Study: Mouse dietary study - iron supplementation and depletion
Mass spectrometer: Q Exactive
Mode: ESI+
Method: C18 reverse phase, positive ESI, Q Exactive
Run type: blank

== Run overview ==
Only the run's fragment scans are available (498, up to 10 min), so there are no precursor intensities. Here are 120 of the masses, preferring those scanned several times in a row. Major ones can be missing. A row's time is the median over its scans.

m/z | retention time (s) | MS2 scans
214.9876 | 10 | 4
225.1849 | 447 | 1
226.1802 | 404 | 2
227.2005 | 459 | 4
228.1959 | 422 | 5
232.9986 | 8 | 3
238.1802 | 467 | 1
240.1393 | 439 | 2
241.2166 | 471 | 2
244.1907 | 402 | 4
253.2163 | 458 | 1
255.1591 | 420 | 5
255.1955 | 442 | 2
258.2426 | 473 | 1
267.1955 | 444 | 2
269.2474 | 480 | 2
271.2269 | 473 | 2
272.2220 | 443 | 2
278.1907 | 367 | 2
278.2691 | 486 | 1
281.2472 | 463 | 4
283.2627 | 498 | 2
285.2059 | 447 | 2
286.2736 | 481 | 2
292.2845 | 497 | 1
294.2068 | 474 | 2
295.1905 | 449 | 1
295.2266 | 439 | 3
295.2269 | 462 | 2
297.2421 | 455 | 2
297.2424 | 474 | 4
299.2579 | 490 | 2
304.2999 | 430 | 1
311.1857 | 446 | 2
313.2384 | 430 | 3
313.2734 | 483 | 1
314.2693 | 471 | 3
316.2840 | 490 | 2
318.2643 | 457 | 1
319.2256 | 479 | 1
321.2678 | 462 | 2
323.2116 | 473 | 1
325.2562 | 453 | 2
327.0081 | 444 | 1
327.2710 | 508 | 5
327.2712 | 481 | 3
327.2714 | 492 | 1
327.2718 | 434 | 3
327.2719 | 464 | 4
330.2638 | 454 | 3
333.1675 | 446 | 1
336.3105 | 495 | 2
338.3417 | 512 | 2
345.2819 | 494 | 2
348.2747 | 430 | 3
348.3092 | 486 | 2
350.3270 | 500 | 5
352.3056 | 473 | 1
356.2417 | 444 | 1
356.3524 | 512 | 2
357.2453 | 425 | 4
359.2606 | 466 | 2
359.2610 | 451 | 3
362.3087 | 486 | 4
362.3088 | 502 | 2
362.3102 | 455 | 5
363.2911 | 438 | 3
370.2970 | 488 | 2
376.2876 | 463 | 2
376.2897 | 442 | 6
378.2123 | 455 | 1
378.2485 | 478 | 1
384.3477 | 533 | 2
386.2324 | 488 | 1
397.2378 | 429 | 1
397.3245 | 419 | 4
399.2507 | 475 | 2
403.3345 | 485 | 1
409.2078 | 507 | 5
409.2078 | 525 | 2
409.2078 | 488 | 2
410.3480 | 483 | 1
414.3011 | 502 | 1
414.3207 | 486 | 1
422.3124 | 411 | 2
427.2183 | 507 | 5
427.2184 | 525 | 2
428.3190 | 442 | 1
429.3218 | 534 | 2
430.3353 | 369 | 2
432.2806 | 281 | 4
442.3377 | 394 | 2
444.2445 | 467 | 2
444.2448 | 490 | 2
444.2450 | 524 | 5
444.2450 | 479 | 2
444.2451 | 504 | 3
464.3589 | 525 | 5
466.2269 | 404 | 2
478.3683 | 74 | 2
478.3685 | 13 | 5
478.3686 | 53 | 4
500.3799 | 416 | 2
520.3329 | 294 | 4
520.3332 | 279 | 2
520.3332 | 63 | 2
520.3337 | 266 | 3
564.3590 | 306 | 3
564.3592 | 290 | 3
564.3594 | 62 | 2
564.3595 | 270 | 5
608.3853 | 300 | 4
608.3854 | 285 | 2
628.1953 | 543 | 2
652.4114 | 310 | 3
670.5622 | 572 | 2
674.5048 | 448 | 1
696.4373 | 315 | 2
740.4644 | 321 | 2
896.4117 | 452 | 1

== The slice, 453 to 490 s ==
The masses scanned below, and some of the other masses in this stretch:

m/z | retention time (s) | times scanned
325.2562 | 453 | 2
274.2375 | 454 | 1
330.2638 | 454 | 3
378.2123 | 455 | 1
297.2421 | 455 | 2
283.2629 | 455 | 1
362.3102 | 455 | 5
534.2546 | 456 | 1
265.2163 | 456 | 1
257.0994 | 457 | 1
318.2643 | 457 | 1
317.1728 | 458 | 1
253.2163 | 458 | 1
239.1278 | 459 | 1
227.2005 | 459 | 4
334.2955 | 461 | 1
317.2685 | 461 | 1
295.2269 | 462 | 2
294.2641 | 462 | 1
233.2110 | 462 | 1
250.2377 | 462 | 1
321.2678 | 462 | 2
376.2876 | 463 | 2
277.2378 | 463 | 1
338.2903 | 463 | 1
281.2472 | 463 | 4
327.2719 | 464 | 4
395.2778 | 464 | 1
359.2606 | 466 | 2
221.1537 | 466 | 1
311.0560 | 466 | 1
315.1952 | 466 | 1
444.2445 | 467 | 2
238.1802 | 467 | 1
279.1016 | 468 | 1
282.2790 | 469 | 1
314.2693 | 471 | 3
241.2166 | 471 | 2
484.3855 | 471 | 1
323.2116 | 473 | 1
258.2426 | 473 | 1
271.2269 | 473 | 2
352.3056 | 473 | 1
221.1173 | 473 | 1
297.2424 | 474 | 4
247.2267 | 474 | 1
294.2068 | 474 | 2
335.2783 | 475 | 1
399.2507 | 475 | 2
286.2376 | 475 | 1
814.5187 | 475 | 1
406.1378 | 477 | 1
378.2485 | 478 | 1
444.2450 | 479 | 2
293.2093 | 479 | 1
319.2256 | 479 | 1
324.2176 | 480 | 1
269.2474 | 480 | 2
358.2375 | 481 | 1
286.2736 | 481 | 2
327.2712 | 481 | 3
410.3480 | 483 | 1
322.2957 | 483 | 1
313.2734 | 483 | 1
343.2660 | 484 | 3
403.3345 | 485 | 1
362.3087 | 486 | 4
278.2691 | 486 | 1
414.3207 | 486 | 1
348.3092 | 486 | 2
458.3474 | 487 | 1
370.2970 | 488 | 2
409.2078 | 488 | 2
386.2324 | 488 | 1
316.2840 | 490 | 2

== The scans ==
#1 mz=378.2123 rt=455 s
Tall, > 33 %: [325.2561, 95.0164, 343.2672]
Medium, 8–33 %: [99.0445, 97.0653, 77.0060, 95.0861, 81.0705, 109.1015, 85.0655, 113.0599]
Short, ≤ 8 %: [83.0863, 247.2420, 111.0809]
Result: Tentative composition C17H32NO8+. The call may need more than this one scan. Much of the strong signal is not assigned to this ion.

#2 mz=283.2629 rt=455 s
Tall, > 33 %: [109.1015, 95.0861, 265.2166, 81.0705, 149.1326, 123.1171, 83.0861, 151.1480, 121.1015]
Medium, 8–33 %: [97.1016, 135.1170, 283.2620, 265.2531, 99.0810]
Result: Ion C18H35O2+, likely [M+H]+ of C18H34O2; structure open. Likely class: Fatty Acyls.
Peak formulas, by exact mass: 81.0705 C6H9+; 83.0861 C6H11+; 95.0861 C7H11+; 97.1016 C7H13+; 99.0810 C6H11O+; 109.1015 C8H13+; 121.1015 C9H13+; 123.1171 C9H15+; 135.1170 C10H15+; 149.1326 C11H17+; 151.1480 C11H19+; 265.2531 C18H33O+ (H2O lost); 283.2620 C18H35O2+ (precursor)

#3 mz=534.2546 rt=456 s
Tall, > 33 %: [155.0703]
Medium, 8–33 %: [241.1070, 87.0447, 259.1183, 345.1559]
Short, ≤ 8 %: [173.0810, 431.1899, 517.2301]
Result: [M+NH4]+ of C24H36O12; best candidate, uncertain: CC1CC(=O)OC(C)CC(=O)OC(C)CC(=O)OC(C)CC(=O)OC(C)CC(=O)OC(C)CC(=O)O1.
Peak formulas, by exact mass: 87.0447 C4H7O2+; 155.0703 C8H11O3+; 173.0810 C8H13O4+; 241.1070 C12H17O5+; 259.1183 C12H19O6+; 345.1559 C16H25O8+
Structure candidates for C24H36O12 [M+NH4]+, most likely first: CC1CC(=O)OC(C)CC(=O)OC(C)CC(=O)OC(C)CC(=O)OC(C)CC(=O)OC(C)CC(=O)O1 (0.61); CCC1OC(=O)C(CC)OC(=O)C(CC)OC(=O)C(CC)OC(=O)C(CC)OC(=O)C(CC)OC1=O (0.09); other (0.30)

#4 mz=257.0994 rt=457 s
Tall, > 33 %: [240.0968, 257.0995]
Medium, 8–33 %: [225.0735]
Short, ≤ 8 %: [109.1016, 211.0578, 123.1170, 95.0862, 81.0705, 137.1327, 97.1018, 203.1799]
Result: Ion C16H17OS+, likely [M+H]+ of C16H16OS; structure open.
Peak formulas, by exact mass: 95.0862 C7H11+; 109.1016 C8H13+; 211.0578 C14H11S+ (C2H6O lost); 225.0735 C15H13S+ (CH4O lost); 240.0968 C16H16S+•; 257.0995 C16H17OS+ (precursor)
Structure candidates for C16H16OS [M+H]+, most likely first: 3-ethyl-8-methyl-6H-benzo[c]thiochromene 5-oxide, CCc1ccc2c(c1)S(=O)Cc1cc(C)ccc1-2 (0.04); 2,9,9-trimethylthioxanthene 10-oxide, Cc1ccc2c(c1)C(C)(C)c1ccccc1S2=O (0.03); CCc1ccc2c(c1)S(=O)c1cc(CC)ccc1-2 (in silico) (0.03); other (0.90)

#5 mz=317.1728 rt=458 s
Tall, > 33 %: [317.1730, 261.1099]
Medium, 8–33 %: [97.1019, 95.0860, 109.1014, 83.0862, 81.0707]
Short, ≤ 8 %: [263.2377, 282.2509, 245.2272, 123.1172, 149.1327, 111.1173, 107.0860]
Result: Tentative composition C17H26NaO4+.
Peak formulas, by exact mass: 81.0707 C6H9+; 83.0862 C6H11+; 95.0860 C7H11+; 97.1019 C7H13+; 107.0860 C8H11+; 109.1014 C8H13+; 111.1173 C8H15+; 123.1172 C9H15+; 149.1327 C11H17+; 261.1099 C13H18NaO4+ (C4H8 lost); 317.1730 C17H26NaO4+ (precursor)

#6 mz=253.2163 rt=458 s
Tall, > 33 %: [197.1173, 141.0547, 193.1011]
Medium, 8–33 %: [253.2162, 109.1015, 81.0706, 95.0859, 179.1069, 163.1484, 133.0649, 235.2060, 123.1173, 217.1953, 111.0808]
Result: Composition C16H29O2+; not identified further.

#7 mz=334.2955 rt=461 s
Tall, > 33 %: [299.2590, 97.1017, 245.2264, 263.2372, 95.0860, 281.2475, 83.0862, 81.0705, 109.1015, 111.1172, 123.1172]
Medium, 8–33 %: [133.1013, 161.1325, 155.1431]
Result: Likely 9,10-Dihydroxystearic acid, CCCCCCCCC(O)C(O)CCCCCCCC(=O)O or a close isomer (C18H36O4, [M+NH4]+). Likely class: Fatty Acyls.
Peak formulas, by exact mass: 81.0705 C6H9+; 83.0862 C6H11+; 95.0860 C7H11+; 97.1017 C7H13+; 109.1015 C8H13+; 111.1172 C8H15+; 123.1172 C9H15+; 133.1013 C10H13+; 155.1431 C10H19O+; 161.1325 C12H17+; 245.2264 C18H29+; 263.2372 C18H31O+; 281.2475 C18H33O2+ (2 H2O + NH3 lost); 299.2590 C18H35O3+ (H2O + NH3 lost)
Structure candidates for C18H36O4 [M+NH4]+, most likely first: 9,10-Dihydroxystearic acid, CCCCCCCCC(O)C(O)CCCCCCCC(=O)O (0.47); 9,18-dihydroxyoctadecanoic acid, O=C(O)CCCCCCCC(O)CCCCCCCCCO (0.05); 10,11-dihydroxy stearic acid, CCCCCCCC(O)C(O)CCCCCCCCC(=O)O (0.04); 10,18-dihydroxyoctadecanoic acid, O=C(O)CCCCCCCCC(O)CCCCCCCCO (0.04); 8,10-dihydroxyoctadecanoic acid, CCCCCCCCC(O)CC(O)CCCCCCC(=O)O (0.03); other (0.37)

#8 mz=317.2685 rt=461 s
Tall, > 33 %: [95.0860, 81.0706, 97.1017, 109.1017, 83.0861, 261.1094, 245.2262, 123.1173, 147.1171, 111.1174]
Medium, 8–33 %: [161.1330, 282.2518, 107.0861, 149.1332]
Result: Elutes with scan 7, and the two masses fit one molecule, C18H36O4, as [M+NH4]+ there and [M+H]+ here. Tentatively 9,10-Dihydroxystearic acid, CCCCCCCCC(O)C(O)CCCCCCCC(=O)O or a related isomer (C18H36O4, [M+H]+). This ion alone may not settle the call.
Peak formulas, by exact mass: 81.0706 C6H9+; 83.0861 C6H11+; 95.0860 C7H11+; 97.1017 C7H13+; 107.0861 C8H11+; 109.1017 C8H13+; 111.1174 C8H15+; 123.1173 C9H15+; 147.1171 C11H15+; 149.1332 C11H17+; 161.1330 C12H17+; 245.2262 C18H29+

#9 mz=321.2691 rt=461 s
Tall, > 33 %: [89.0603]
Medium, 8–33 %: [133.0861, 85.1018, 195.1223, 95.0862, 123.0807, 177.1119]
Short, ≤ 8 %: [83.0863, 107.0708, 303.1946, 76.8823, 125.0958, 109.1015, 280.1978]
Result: Small ions: 107.0708 C4H11O3+, 95.0862 C7H11+, 89.0603 C4H9O2+, 85.1018 C6H13+, 83.0863 C6H11+. Commonly read as 89.0603 (polyethylene glycol unit), though other structures fit.

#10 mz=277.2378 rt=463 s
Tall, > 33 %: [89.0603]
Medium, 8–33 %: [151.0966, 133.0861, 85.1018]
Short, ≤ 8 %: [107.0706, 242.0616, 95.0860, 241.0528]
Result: Likely 2-[2-(2-nonoxyethoxy)ethoxy]ethanol, CCCCCCCCCOCCOCCOCCO (C15H32O4, [M+H]+).
Peak formulas, by exact mass: 85.1018 C6H13+ (*CCCCCC); 107.0706 C4H11O3+ (*OCCOCCO); 151.0966 C6H15O4+ (*OCCOCCOCCO)
Structure candidates for C15H32O4 [M+H]+, most likely first: 2-[2-(2-nonoxyethoxy)ethoxy]ethanol, CCCCCCCCCOCCOCCOCCO (0.73); 2-[2-[2-(2-methyloctoxy)ethoxy]ethoxy]ethanol, CCCCCCC(C)COCCOCCOCCO (0.03); other (0.24)

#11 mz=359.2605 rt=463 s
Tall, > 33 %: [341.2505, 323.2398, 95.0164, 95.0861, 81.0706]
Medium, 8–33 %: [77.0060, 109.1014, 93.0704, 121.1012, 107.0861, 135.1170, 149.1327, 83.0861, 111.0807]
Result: Losses from the precursor: H2O to 341.2505, 2 H2O to 323.2398. Small ions: 149.1327 C11H17+, 135.1170 C10H15+, 121.1012 C9H13+, 109.1014 C8H13+, 107.0861 C8H11+, 95.0861 C7H11+, 93.0704 C7H9+, 83.0861 C6H11+, 81.0706 C6H9+. Candidate ion formulas, none certain: C20H39O3S+, score 0.47.

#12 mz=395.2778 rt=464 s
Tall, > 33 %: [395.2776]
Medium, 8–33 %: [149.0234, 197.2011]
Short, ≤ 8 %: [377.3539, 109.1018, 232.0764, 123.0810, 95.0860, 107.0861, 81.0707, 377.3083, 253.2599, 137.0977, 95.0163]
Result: Small ions: 123.0810 C8H11O+, 109.1018 C8H13+, 107.0861 C8H11+, 95.0860 C7H11+, 81.0707 C6H9+.

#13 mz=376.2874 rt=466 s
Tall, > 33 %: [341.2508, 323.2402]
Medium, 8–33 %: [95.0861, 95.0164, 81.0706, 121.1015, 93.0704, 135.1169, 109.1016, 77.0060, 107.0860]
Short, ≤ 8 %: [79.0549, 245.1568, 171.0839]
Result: Losses from the precursor: H2O + NH3 to 341.2508. Candidate ion formulas, none certain: C20H42NO3S+, score 0.53. The first would be C20H41NO3S as [M+H]+. Under C20H42NO3S+: assigned ions: 341.2508 C20H37O2S+, 323.2402 C20H35OS+, 245.1568 C13H25O2S+, 171.0839 C9H15OS+, 135.1169 C10H15+, 121.1015 C9H13+, 109.1016 C8H13+, 107.0860 C8H11+, 95.0861 C7H11+, 95.0164 C2H7O2S+, 93.0704 C7H9+, 81.0706 C6H9+, 79.0549 C6H7+, 77.0060 C2H5OS+.

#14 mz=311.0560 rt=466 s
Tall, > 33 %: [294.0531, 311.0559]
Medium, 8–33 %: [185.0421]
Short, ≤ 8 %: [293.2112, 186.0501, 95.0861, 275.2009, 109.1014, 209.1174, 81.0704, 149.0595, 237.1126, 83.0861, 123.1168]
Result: Small ions: 95.0861 C7H11+.

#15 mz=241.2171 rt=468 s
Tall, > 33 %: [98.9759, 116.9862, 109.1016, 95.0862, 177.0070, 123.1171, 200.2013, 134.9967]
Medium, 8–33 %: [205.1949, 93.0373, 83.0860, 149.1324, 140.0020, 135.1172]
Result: Tentative composition C15H29O2+. Much of the strong signal is not assigned to this ion.

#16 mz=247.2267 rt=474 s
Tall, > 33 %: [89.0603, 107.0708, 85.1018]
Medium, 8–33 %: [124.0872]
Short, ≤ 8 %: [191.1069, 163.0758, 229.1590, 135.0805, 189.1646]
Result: Tentatively 2-(2-decoxyethoxy)ethanol, CCCCCCCCCCOCCOCCO or a related isomer (C14H30O3, [M+H]+). Likely class: Organooxygen compounds.
Peak formulas, by exact mass: 85.1018 C6H13+; 107.0708 C4H11O3+

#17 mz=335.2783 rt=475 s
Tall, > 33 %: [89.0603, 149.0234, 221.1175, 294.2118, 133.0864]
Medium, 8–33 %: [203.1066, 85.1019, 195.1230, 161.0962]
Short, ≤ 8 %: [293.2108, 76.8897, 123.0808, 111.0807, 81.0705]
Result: Tentative composition C18H39O5+. This ion alone may not settle the call.

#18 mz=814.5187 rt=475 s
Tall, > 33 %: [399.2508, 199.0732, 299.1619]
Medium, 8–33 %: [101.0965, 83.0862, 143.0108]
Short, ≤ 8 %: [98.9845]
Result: Likely Tri(butoxyethyl)phosphate, CCCCOCCOP(=O)(OCCOCCCC)OCCOCCCC (C18H39O7P, [2M+NH4]+). This ion alone may not settle the call.
Peak formulas, by exact mass: 83.0862 C6H11+; 98.9845 H4O4P+; 101.0965 C6H13O+ (*CCOCCCC); 143.0108 C2H8O5P+; 199.0732 C6H16O5P+; 299.1619 C12H28O6P+ (*OP(=O)(OCCOCCCC)OCCOCCCC); 399.2508 C18H40O7P+

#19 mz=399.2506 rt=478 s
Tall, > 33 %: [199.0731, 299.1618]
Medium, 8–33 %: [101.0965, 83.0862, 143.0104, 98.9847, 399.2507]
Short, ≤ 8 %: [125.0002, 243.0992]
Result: Comes out with scan 18, and the two masses fit one molecule, C18H39O7P, as [2M+NH4]+ there and [M+H]+ here. Putatively Tri(butoxyethyl)phosphate (C18H39O7P, [M+H]+): CCCCOCCOP(=O)(OCCOCCCC)OCCOCCCC.
Peak formulas, by exact mass: 83.0862 C6H11+; 98.9847 H4O4P+; 101.0965 C6H13O+ (*CCOCCCC); 125.0002 C2H6O4P+; 143.0104 C2H8O5P+; 199.0731 C6H16O5P+; 243.0992 C8H20O6P+; 299.1618 C12H28O6P+ (*OP(=O)(OCCOCCCC)OCCOCCCC); 399.2507 C18H40O7P+ (precursor)

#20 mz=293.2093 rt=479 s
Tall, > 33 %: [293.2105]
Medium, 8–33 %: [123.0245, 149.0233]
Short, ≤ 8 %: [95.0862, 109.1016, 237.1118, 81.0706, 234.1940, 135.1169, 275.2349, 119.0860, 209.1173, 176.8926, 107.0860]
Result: Composition C16H30NaO3+; not identified further. This ion alone may not settle the call.

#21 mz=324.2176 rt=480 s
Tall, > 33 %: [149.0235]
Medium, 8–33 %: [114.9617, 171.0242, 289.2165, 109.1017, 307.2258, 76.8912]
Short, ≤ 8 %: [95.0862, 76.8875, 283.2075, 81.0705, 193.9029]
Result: Tentative composition C18H30NO4+.
Peak formulas, by exact mass: 81.0705 C6H9+; 95.0862 C7H11+; 109.1017 C8H13+; 149.0235 C8H5O3+

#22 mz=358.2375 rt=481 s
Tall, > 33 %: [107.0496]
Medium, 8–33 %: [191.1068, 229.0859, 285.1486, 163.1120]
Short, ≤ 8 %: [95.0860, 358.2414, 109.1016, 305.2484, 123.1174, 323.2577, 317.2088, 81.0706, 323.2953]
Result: Candidate ion formulas, none certain: C22H32NO3+, score 0.76. The first would be C22H31NO3 as [M+H]+. Under C22H32NO3+: assigned ions: 285.1486 C18H21O3+, 229.0859 C14H13O3+, 191.1068 C12H15O2+, 163.1120 C11H15O+, 123.1174 C9H15+, 109.1016 C8H13+, 107.0496 C7H7O+, 95.0860 C7H11+, 81.0706 C6H9+.

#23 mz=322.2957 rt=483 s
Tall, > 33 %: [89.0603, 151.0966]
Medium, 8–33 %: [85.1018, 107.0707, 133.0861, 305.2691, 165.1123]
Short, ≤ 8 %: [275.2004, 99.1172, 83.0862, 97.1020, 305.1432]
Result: Tentatively 2-[2-(2-undecoxyethoxy)ethoxy]ethanol, CCCCCCCCCCCOCCOCCOCCO or a related isomer (C17H36O4, [M+NH4]+). Likely class: Organooxygen compounds.
Peak formulas, by exact mass: 85.1018 C6H13+; 99.1172 C7H15+; 107.0707 C4H11O3+; 151.0966 C6H15O4+; 165.1123 C7H17O4+; 305.2691 C17H37O4+ (NH3 lost)

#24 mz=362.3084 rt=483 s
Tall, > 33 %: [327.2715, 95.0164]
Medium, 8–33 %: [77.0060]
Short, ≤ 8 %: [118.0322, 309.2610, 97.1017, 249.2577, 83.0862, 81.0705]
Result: Losses from the precursor: H2O + NH3 to 327.2715. Candidate ion formulas, none certain: C20H44NO2S+, score 0.12.

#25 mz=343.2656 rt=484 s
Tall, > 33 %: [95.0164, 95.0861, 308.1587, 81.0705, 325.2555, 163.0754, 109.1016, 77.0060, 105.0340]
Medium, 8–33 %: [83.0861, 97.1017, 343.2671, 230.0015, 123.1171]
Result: Ion C20H39O2S+, likely [M+H]+ of C20H38O2S; structure open.
Peak formulas, by exact mass: 77.0060 C2H5OS+; 81.0705 C6H9+; 83.0861 C6H11+; 95.0164 C2H7O2S+; 95.0861 C7H11+; 97.1017 C7H13+; 109.1016 C8H13+; 123.1171 C9H15+; 325.2555 C20H37OS+ (H2O lost); 343.2671 C20H39O2S+ (precursor)

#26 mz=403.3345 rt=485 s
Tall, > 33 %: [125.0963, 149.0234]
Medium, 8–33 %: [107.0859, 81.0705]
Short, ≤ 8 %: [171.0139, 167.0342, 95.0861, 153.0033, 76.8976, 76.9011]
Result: Small ions: 107.0859 C8H11+, 81.0705 C6H9+. Candidate ion formulas, none certain: C23H48O3P+, score 0.09.

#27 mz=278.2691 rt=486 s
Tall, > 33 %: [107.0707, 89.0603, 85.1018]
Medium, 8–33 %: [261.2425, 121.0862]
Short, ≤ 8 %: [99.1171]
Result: Ion C15H36NO3+, likely [M+NH4]+ of C15H32O3; structure open.
Peak formulas, by exact mass: 85.1018 C6H13+; 107.0707 C4H11O3+; 121.0862 C5H13O3+; 261.2425 C15H33O3+ (NH3 lost)
Structure candidates for C15H32O3 [M+NH4]+, most likely first: 2-(2-undecoxyethoxy)ethanol, CCCCCCCCCCCOCCOCCO (0.40); 2-[2-(9-methyldecoxy)ethoxy]ethanol, CC(C)CCCCCCCCOCCOCCO (0.05); other (0.55)

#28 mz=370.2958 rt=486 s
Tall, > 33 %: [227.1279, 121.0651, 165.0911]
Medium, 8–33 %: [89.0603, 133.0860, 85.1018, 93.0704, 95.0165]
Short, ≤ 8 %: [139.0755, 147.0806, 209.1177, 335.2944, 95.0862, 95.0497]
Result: Ion C21H40NO4+, likely [M+NH4]+ of C21H36O4; structure open. Likely class: Phenol ethers.
Peak formulas, by exact mass: 85.1018 C6H13+; 93.0704 C7H9+; 121.0651 C8H9O+; 139.0755 C8H11O2+; 147.0806 C10H11O+; 165.0911 C10H13O2+; 227.1279 C12H19O4+
Structure candidates for C21H36O4 [M+NH4]+, most likely first: CCCCCCC(C)(C)c1ccc(OCCOCCOCCO)cc1 (0.29); other (0.71)

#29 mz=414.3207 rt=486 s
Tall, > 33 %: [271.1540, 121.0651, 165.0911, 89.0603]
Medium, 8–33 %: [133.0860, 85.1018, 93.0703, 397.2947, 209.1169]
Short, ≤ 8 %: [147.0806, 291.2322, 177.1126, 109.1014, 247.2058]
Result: Ion C23H44NO5+, likely [M+NH4]+ of C23H40O5; structure open.
Peak formulas, by exact mass: 85.1018 C6H13+; 93.0703 C7H9+; 109.1014 C8H13+; 121.0651 C8H9O+; 147.0806 C10H11O+; 165.0911 C10H13O2+; 209.1169 C12H17O3+; 271.1540 C14H23O5+; 397.2947 C23H41O5+ (NH3 lost)

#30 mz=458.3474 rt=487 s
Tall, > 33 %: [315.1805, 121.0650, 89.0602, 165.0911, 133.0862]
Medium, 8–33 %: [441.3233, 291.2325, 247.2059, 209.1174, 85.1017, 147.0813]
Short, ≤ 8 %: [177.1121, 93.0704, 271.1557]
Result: Ion C25H48NO6+, likely [M+NH4]+ of C25H44O6; structure open.
Peak formulas, by exact mass: 85.1017 C6H13+; 93.0704 C7H9+; 121.0650 C8H9O+; 147.0813 C10H11O+; 165.0911 C10H13O2+; 209.1174 C12H17O3+; 247.2059 C17H27O+; 271.1557 C14H23O5+; 315.1805 C16H27O6+; 441.3233 C25H45O6+ (NH3 lost)
Structure candidates for C25H44O6 [M+NH4]+, most likely first: CCCCCCC(C)(C)c1ccc(OCCOCCOCCOCCOCCO)cc1 (0.28); CCCCCCCCCc1ccc(OCCOCCOCCOCCOCCO)cc1 (0.14); other (0.58)

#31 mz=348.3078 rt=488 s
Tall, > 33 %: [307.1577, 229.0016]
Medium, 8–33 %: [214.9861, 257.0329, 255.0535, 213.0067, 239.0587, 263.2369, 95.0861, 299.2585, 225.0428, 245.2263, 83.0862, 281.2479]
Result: Small ions: 95.0861 C7H11+, 83.0862 C6H11+.

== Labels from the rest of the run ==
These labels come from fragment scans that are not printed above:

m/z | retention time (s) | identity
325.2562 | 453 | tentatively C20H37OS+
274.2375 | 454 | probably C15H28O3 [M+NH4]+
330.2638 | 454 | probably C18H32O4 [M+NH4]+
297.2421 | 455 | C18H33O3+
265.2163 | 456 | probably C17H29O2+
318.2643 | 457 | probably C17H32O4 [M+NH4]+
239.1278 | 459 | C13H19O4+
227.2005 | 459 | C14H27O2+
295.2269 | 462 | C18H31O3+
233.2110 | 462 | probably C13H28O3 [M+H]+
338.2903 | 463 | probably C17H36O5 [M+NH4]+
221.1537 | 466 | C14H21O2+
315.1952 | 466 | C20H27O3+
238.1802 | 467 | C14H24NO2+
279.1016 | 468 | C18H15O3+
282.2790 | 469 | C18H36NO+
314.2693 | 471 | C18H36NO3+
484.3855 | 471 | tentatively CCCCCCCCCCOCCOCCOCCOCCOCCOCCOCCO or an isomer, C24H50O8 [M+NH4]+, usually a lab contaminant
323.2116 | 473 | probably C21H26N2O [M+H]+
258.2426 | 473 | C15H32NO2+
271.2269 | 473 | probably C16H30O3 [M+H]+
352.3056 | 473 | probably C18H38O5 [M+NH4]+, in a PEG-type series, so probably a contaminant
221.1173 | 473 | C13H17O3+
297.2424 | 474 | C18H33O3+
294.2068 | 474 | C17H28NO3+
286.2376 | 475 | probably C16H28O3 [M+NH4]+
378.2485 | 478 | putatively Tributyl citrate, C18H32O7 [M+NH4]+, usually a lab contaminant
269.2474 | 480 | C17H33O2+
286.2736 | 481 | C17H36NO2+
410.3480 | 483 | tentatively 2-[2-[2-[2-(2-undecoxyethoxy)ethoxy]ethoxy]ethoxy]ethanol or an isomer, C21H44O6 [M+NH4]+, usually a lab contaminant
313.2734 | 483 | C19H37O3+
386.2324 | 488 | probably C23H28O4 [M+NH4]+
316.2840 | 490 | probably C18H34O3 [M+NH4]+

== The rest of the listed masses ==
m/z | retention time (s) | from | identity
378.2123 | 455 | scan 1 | tentatively C17H32NO8+ (the spectrum may be mixed)
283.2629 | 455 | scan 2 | probably C18H34O2 [M+H]+
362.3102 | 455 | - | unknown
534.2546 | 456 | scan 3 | tentatively CC1CC(=O)OC(C)CC(=O)OC(C)CC(=O)OC(C)CC(=O)OC(C)CC(=O)OC(C)CC(=O)O1, C24H36O12 [M+NH4]+, usually a lab contaminant
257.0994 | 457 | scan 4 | probably C16H16OS [M+H]+
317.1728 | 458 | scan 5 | tentatively C17H26NaO4+
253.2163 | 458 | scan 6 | probably C16H29O2+
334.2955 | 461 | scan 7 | likely 9,10-Dihydroxystearic acid or an isomer, C18H36O4 [M+NH4]+
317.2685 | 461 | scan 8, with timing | probably [M+H]+ of the molecule that gives 334.2955 (likely 9,10-Dihydroxystearic acid or an isomer)
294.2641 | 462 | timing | probably [M+NH4]+ of the molecule that gives 277.2378 (likely 2-[2-(2-nonoxyethoxy)ethoxy]ethanol), usually a lab contaminant
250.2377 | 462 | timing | probably [M+NH4]+ of the molecule that gives 233.2110 (C13H28O3)
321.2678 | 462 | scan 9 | unknown
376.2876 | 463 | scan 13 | unknown
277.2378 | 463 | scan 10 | likely 2-[2-(2-nonoxyethoxy)ethoxy]ethanol, C15H32O4 [M+H]+, usually a lab contaminant
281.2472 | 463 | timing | probably [M+H-2H2O]+ of the molecule that gives 334.2955 (likely 9,10-Dihydroxystearic acid or an isomer)
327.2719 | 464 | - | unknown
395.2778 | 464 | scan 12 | unknown
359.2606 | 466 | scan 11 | unknown
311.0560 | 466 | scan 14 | unknown
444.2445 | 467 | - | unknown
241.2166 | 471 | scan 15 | tentatively C15H29O2+ (the spectrum may be mixed)
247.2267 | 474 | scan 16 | tentatively 2-(2-decoxyethoxy)ethanol or an isomer, C14H30O3 [M+H]+, usually a lab contaminant
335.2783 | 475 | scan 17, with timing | probably [M+H]+ of the molecule that gives 352.3056 (C18H38O5), in a PEG-type series, so probably a contaminant
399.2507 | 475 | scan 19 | putatively Tri(butoxyethyl)phosphate, C18H39O7P [M+H]+, usually a lab contaminant
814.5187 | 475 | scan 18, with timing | probably [2M+NH4]+ of the molecule that gives 399.2507 (putatively Tri(butoxyethyl)phosphate), usually a lab contaminant
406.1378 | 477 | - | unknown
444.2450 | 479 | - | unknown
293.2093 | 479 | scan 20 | probably C16H30NaO3+
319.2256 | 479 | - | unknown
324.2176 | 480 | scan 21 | tentatively C18H30NO4+
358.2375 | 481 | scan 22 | unknown
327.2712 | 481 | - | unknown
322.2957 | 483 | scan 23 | tentatively 2-[2-(2-undecoxyethoxy)ethoxy]ethanol or an isomer, C17H36O4 [M+NH4]+, usually a lab contaminant
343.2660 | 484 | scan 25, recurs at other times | probably C20H38O2S [M+H]+ (perhaps background, or a peak's tail)
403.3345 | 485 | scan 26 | unknown
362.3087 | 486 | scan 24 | unknown
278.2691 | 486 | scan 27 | probably C15H32O3 [M+NH4]+
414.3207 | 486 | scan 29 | probably C23H40O5 [M+NH4]+
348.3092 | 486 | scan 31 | unknown
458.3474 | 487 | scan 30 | probably C25H44O6 [M+NH4]+
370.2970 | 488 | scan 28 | probably C21H36O4 [M+NH4]+
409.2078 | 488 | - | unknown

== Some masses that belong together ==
- At 461 s, 3 masses probably come from one molecule, likely 9,10-Dihydroxystearic acid or an isomer (C18H36O4): 334.2955 [M+NH4]+, 317.2685 [M+H]+ and 281.2472 [M+H-2H2O]+.
- At 462 s, 2 masses probably come from one molecule, C13H28O3: 233.2110 [M+H]+ and 250.2377 [M+NH4]+.
- At 463 s, 2 masses probably come from one molecule, likely 2-[2-(2-nonoxyethoxy)ethoxy]ethanol (C15H32O4), usually a lab contaminant: 277.2378 [M+H]+ and 294.2641 [M+NH4]+.
- At 473 s, 2 masses probably come from one molecule, C18H38O5, in a PEG-type series, so probably a contaminant: 352.3056 [M+NH4]+ and 335.2783 [M+H]+.
- At 475 s, 2 masses probably come from one molecule, putatively Tri(butoxyethyl)phosphate (C18H39O7P), usually a lab contaminant: 399.2507 [M+H]+ and 814.5187 [2M+NH4]+.